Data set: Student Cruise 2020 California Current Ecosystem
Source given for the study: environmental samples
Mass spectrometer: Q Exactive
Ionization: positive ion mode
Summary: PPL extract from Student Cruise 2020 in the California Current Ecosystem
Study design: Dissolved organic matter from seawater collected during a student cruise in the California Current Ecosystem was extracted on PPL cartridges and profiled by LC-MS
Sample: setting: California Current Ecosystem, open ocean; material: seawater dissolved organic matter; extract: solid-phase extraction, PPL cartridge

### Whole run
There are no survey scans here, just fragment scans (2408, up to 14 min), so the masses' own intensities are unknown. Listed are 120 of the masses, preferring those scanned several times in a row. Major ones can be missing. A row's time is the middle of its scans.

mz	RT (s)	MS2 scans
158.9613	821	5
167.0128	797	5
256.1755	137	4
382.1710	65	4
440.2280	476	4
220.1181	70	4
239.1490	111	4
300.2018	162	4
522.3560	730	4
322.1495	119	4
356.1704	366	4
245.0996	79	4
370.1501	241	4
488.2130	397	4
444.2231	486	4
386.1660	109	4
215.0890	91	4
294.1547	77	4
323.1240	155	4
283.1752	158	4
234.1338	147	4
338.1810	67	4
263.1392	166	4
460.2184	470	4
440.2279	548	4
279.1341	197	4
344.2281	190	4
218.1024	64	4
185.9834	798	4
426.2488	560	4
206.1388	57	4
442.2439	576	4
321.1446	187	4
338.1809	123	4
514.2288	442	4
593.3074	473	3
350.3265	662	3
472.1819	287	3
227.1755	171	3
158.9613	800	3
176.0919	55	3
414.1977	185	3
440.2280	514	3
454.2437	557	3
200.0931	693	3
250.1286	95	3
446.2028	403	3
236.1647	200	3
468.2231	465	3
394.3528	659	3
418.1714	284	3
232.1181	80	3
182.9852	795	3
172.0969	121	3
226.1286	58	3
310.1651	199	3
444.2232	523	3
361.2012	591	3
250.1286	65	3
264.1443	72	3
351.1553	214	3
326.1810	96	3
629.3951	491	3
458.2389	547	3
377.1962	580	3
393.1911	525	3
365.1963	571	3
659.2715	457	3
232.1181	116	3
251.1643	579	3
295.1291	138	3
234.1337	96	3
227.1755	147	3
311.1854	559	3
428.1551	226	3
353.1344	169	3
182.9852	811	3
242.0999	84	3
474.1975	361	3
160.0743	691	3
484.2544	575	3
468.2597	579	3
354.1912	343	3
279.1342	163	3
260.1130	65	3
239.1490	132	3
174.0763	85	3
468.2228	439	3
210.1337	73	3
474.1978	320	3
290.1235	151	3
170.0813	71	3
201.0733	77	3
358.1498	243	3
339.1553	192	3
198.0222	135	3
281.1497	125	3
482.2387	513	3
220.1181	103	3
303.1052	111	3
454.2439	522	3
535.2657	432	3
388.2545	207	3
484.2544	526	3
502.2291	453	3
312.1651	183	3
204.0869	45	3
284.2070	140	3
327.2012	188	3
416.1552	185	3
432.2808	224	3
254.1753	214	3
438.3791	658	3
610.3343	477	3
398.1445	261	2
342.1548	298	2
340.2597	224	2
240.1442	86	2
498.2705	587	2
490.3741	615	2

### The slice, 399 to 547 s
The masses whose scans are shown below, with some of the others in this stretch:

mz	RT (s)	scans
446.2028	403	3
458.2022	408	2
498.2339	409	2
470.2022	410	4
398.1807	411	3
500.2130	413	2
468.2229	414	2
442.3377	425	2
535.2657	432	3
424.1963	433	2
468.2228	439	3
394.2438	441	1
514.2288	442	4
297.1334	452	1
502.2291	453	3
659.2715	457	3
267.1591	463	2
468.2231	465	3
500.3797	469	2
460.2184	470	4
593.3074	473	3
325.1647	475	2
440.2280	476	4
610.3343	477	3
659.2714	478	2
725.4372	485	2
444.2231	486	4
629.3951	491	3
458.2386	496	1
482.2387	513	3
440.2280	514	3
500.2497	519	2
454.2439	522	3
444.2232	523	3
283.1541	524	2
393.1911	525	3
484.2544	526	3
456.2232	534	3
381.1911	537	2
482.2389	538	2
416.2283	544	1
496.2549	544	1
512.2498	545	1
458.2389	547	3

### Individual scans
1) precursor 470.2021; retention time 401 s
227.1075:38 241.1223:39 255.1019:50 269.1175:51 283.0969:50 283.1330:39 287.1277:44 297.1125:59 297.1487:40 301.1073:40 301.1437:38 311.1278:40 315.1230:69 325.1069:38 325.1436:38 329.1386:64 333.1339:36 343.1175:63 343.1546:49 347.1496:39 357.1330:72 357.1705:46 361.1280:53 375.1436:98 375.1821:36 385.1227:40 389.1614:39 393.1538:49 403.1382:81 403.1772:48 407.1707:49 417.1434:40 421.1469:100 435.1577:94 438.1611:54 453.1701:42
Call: The ion is C22H32NO10+.

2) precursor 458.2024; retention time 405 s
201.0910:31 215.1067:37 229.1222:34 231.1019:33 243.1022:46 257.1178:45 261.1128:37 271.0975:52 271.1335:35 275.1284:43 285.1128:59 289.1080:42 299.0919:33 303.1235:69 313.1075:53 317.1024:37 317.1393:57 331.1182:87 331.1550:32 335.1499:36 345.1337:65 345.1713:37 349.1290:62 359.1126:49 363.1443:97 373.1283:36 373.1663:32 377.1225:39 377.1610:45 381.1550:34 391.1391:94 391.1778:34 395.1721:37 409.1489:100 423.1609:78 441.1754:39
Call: The ion is C21H32NO10+.
Assigned peaks: m/z 395.1721 C20H27O8+ (CH5NO2 lost); m/z 391.1391 C20H23O8+; m/z 381.1550 C19H25O8+ (C2H7NO2 lost); m/z 377.1610 C20H25O7+; m/z 373.1283 C20H21O7+; m/z 363.1443 C19H23O7+; m/z 359.1126 C19H19O7+; m/z 349.1290 C18H21O7+; m/z 345.1713 C20H25O5+; m/z 345.1337 C19H21O6+; m/z 335.1499 C18H23O6+ (C3H9NO4 lost); m/z 331.1550 C19H23O5+; m/z 331.1182 C18H19O6+; m/z 317.1393 C18H21O5+; m/z 313.1075 C18H17O5+; m/z 275.1284 C16H19O4+ (C5H13NO6 lost); m/z 261.1128 C15H17O4+ (C6H15NO6 lost); m/z 243.1022 C15H15O3+; m/z 231.1019 C14H15O3+; m/z 215.1067 C14H15O2+; m/z 201.0910 C13H13O2+

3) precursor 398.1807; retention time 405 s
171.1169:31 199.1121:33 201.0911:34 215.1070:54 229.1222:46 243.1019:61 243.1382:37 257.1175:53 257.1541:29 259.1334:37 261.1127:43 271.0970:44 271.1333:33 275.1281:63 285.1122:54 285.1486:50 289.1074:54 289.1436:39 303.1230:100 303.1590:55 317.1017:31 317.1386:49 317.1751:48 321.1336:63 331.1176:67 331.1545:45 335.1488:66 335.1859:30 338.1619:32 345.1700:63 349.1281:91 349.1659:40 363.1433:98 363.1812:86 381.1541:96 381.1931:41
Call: The ion is C19H28NO8+.

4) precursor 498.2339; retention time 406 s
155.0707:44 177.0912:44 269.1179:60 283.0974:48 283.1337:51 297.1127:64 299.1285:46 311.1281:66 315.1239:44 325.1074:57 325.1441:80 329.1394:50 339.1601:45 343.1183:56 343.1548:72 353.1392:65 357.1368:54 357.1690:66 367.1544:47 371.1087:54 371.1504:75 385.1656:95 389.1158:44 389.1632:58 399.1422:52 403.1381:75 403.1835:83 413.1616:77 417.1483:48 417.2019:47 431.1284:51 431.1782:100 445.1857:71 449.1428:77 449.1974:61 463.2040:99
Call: The ion is C24H36NO10+.

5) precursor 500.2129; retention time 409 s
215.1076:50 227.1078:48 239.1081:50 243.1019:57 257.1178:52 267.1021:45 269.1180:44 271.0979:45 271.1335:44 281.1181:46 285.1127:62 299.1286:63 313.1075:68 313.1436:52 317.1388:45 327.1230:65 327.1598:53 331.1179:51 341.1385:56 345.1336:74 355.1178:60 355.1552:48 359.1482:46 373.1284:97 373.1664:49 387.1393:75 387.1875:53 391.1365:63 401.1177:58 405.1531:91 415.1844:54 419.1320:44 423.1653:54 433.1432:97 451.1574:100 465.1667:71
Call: The ion is C23H34NO11+.

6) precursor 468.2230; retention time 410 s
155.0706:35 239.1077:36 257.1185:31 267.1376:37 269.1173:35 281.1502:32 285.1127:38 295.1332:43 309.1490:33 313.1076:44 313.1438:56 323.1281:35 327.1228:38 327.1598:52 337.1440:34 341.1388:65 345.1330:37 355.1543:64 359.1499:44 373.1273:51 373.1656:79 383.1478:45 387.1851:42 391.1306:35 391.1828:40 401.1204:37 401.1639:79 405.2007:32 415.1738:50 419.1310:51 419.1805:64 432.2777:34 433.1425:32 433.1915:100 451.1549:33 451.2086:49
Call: The ion is C23H34NO9+.

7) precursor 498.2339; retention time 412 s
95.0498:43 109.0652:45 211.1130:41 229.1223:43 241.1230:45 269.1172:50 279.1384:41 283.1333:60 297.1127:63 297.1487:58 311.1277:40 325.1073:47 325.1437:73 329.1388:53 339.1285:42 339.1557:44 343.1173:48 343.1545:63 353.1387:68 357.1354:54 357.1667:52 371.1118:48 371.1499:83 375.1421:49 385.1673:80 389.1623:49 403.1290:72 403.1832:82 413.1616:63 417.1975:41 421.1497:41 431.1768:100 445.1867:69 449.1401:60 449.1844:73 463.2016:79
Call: Ion C24H36NO10+, likely [M+NH4]+ of C24H32O10; structure open.

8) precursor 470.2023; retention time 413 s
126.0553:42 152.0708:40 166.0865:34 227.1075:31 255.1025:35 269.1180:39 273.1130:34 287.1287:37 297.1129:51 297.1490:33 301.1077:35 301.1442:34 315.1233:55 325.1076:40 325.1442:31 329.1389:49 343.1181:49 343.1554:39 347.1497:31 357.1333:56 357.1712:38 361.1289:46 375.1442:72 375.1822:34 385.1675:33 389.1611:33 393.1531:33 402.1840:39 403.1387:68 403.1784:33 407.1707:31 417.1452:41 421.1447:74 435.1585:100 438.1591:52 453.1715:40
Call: The ion is C22H32NO10+.
Assigned peaks: m/z 407.1707 C21H27O8+ (CH5NO2 lost); m/z 389.1611 C21H25O7+; m/z 375.1822 C21H27O6+ (CH5NO4 lost); m/z 375.1442 C20H23O7+; m/z 361.1289 C19H21O7+; m/z 357.1712 C21H25O5+; m/z 357.1333 C20H21O6+; m/z 347.1497 C19H23O6+ (C3H9NO4 lost); m/z 343.1554 C20H23O5+; m/z 343.1181 C19H19O6+; m/z 329.1389 C19H21O5+; m/z 325.1442 C20H21O4+; m/z 325.1076 C19H17O5+; m/z 301.1442 C18H21O4+ (C4H11NO6 lost); m/z 297.1490 C19H21O3+; m/z 287.1287 C17H19O4+ (C5H13NO6 lost); m/z 273.1130 C16H17O4+ (C6H15NO6 lost); m/z 255.1025 C16H15O3+; m/z 227.1075 C15H15O2+; m/z 166.0865 C9H12NO2+; m/z 152.0708 C8H10NO2+

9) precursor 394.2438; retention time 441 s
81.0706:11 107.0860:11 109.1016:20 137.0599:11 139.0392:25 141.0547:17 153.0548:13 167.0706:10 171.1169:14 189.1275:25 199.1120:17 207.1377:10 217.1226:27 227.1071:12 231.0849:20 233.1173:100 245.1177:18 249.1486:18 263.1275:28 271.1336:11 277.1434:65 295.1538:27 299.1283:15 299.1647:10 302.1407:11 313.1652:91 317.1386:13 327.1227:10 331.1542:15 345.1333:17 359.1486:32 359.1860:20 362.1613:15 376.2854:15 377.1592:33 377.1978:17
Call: Low-mass fragments fit 171.1169 C13H15+, 153.0548 C8H9O3+, 139.0392 C7H7O3+, 109.1016 C8H13+, 107.0860 C8H11+, 81.0706 C6H9+.

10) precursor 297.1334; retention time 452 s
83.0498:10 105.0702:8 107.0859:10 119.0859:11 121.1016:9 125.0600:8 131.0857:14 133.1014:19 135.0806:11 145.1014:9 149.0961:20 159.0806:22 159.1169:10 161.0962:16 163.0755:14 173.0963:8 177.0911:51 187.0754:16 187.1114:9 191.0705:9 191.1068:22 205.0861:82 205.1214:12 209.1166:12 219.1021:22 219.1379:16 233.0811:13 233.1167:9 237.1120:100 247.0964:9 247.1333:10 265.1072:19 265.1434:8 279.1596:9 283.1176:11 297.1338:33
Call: Ion C15H21O6+, likely [M+H]+ of C15H20O6; structure open.
Assigned peaks: m/z 297.1338 C15H21O6+ precursor; m/z 265.1072 C14H17O5+ (CH4O lost); m/z 233.0811 C13H13O4+; m/z 219.1379 C14H19O2+ (CH2O4 lost); m/z 219.1021 C13H15O3+ (C2H6O3 lost); m/z 205.0861 C12H13O3+ (C3H8O3 lost); m/z 191.1068 C12H15O2+ (C3H6O4 lost); m/z 191.0705 C11H11O3+ (C4H10O3 lost); m/z 187.0754 C12H11O2+; m/z 177.0911 C11H13O2+ (C4H8O4 lost); m/z 173.0963 C12H13O+ (C3H8O5 lost); m/z 163.0755 C10H11O2+ (C5H10O4 lost); m/z 161.0962 C11H13O+ (C4H8O5 lost); m/z 159.1169 C12H15+ (C3H6O6 lost); m/z 159.0806 C11H11O+ (C4H10O5 lost); m/z 149.0961 C10H13O+ (C5H8O5 lost); m/z 145.1014 C11H13+ (C4H8O6 lost); m/z 135.0806 C9H11O+ (C6H10O5 lost); m/z 133.1014 C10H13+ (C5H8O6 lost); m/z 131.0857 C10H11+ (C5H10O6 lost); m/z 125.0600 C7H9O2+ (C8H12O4 lost); m/z 121.1016 C9H13+ (C6H8O6 lost); m/z 119.0859 C9H11+ (C6H10O6 lost); m/z 107.0859 C8H11+ (C7H10O6 lost); m/z 105.0702 C8H9+ (C7H12O6 lost); m/z 83.0498 C5H7O+

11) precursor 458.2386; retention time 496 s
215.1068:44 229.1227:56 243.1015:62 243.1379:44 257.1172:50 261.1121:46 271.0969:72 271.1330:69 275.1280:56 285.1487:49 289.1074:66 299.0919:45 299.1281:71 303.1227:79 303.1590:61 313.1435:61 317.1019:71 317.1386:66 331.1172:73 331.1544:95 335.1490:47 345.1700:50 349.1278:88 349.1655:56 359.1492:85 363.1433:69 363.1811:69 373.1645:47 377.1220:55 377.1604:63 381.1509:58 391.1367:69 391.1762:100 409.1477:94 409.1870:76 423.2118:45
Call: Ion C22H36NO9+, likely [M+NH4]+ of C22H32O9; structure open. Much of the strong signal is not assigned to this ion.

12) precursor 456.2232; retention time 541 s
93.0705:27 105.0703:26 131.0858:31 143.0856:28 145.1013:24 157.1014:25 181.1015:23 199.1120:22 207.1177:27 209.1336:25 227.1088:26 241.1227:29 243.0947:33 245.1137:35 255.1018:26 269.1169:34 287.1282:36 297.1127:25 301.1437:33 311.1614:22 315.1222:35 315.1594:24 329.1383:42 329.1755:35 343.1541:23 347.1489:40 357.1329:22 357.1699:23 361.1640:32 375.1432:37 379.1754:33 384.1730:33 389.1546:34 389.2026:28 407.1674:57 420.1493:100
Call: Ion C22H34NO9+, likely [M+NH4]+ of C22H30O9; structure open.

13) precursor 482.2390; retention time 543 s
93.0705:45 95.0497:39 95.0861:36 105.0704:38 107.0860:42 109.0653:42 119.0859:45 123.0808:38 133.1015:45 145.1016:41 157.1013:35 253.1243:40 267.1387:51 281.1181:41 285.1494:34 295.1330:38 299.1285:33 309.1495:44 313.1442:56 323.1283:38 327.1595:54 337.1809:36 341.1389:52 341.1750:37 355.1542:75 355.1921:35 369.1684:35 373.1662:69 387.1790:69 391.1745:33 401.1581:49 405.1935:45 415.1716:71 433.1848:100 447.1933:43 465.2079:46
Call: Ion C24H36NO9+, likely [M+NH4]+ of C24H32O9; structure open.
Assigned peaks: m/z 405.1935 C22H29O7+ (C2H7NO2 lost); m/z 373.1662 C21H25O6+; m/z 355.1921 C22H27O4+; m/z 355.1542 C21H23O5+; m/z 341.1750 C21H25O4+; m/z 337.1809 C22H25O3+; m/z 285.1494 C18H21O3+ (C6H15NO6 lost); m/z 157.1013 C12H13+; m/z 145.1016 C11H13+; m/z 133.1015 C10H13+; m/z 123.0808 C8H11O+; m/z 119.0859 C9H11+; m/z 109.0653 C7H9O+; m/z 107.0860 C8H11+; m/z 105.0704 C8H9+; m/z 95.0861 C7H11+; m/z 95.0497 C6H7O+; m/z 93.0705 C7H9+

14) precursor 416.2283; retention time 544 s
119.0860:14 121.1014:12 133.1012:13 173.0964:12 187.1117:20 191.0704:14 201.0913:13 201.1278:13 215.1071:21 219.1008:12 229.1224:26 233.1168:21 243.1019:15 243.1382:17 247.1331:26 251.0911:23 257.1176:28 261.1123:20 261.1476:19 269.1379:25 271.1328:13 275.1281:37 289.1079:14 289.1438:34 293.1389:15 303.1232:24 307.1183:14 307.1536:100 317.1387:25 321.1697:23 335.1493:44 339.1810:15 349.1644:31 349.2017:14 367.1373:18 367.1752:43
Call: Ion C20H34NO8+, likely [M+NH4]+ of C20H30O8; structure open.

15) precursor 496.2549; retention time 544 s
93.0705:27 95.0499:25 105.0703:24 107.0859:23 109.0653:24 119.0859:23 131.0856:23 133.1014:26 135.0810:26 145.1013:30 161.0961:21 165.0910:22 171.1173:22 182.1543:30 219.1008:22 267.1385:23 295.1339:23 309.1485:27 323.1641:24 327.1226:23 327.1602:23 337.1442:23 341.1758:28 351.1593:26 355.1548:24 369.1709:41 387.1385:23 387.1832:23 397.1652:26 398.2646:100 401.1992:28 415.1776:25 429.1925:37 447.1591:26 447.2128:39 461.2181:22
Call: The ion is C25H38NO9+.
Assigned peaks: m/z 461.2181 C25H33O8+ (H2O + NH3 lost); m/z 429.1925 C24H29O7+; m/z 415.1776 C23H27O7+; m/z 397.1652 C23H25O6+; m/z 369.1709 C22H25O5+; m/z 351.1593 C22H23O4+; m/z 267.1385 C18H19O2+; m/z 182.1543 C11H20NO+; m/z 171.1173 C13H15+; m/z 165.0910 C10H13O2+; m/z 161.0961 C11H13O+; m/z 145.1013 C11H13+; m/z 135.0810 C9H11O+; m/z 133.1014 C10H13+; m/z 131.0856 C10H11+; m/z 119.0859 C9H11+; m/z 109.0653 C7H9O+; m/z 107.0859 C8H11+; m/z 105.0703 C8H9+; m/z 95.0499 C6H7O+; m/z 93.0705 C7H9+

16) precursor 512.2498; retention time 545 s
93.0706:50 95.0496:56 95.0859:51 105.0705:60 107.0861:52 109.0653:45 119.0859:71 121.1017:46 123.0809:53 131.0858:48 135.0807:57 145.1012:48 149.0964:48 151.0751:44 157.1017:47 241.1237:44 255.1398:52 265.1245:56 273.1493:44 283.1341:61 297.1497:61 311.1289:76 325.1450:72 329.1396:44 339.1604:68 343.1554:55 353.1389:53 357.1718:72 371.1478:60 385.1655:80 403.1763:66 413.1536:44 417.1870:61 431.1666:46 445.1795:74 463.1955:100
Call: Ion C25H38NO10+, likely [M+NH4]+ of C25H34O10; structure open.
Assigned peaks: m/z 403.1763 C22H27O7+; m/z 385.1655 C22H25O6+; m/z 273.1493 C17H21O3+; m/z 255.1398 C17H19O2+; m/z 241.1237 C16H17O2+; m/z 157.1017 C12H13+; m/z 151.0751 C9H11O2+; m/z 149.0964 C10H13O+; m/z 145.1012 C11H13+; m/z 135.0807 C9H11O+; m/z 131.0858 C10H11+; m/z 123.0809 C8H11O+; m/z 121.1017 C9H13+; m/z 119.0859 C9H11+; m/z 109.0653 C7H9O+; m/z 107.0861 C8H11+; m/z 105.0705 C8H9+; m/z 95.0859 C7H11+; m/z 95.0496 C6H7O+; m/z 93.0706 C7H9+

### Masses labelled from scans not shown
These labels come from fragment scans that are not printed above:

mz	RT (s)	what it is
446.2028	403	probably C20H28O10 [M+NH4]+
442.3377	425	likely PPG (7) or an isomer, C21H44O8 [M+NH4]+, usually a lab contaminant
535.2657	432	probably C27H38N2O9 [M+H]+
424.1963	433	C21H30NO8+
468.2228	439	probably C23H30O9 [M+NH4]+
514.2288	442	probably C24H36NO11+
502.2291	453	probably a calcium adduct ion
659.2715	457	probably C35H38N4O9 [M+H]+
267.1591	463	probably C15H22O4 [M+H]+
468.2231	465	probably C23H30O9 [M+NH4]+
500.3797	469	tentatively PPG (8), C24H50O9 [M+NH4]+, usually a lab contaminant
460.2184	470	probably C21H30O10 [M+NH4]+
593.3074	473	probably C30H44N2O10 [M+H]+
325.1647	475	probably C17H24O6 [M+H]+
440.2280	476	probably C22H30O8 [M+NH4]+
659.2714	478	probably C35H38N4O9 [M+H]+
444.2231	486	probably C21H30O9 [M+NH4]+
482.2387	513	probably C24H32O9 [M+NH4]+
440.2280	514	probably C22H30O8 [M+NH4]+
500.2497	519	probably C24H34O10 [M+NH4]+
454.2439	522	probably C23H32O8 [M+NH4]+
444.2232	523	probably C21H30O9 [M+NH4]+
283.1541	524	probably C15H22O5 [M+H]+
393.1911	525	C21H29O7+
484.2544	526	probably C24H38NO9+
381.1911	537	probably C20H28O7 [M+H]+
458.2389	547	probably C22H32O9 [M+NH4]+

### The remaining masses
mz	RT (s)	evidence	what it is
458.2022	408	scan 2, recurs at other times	C21H32NO10+ (perhaps background, or a peak's tail)
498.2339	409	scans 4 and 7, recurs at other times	probably C24H32O10 [M+NH4]+ (perhaps background, or a peak's tail)
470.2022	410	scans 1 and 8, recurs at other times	probably C22H32NO10+ (perhaps background, or a peak's tail)
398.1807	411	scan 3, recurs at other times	probably C19H28NO8+ (perhaps background, or a peak's tail)
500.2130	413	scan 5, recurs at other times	probably C23H34NO11+ (perhaps background, or a peak's tail)
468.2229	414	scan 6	probably C23H34NO9+
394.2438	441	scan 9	not assigned
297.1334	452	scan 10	probably C15H20O6 [M+H]+
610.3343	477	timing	probably [M+NH4]+ of the molecule that gives 593.3074 (C30H44N2O10)
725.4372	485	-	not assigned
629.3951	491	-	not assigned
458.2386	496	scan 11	probably C22H32O9 [M+NH4]+ (the spectrum may be mixed)
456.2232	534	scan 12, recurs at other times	probably C22H30O9 [M+NH4]+ (perhaps background, or a peak's tail)
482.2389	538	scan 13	probably C24H32O9 [M+NH4]+
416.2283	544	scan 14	probably C20H30O8 [M+NH4]+
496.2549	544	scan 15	C25H38NO9+
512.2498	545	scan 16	probably C25H34O10 [M+NH4]+

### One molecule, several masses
- At 473 s, 2 masses probably come from one molecule, C30H44N2O10: 593.3074 [M+H]+ and 610.3343 [M+NH4]+.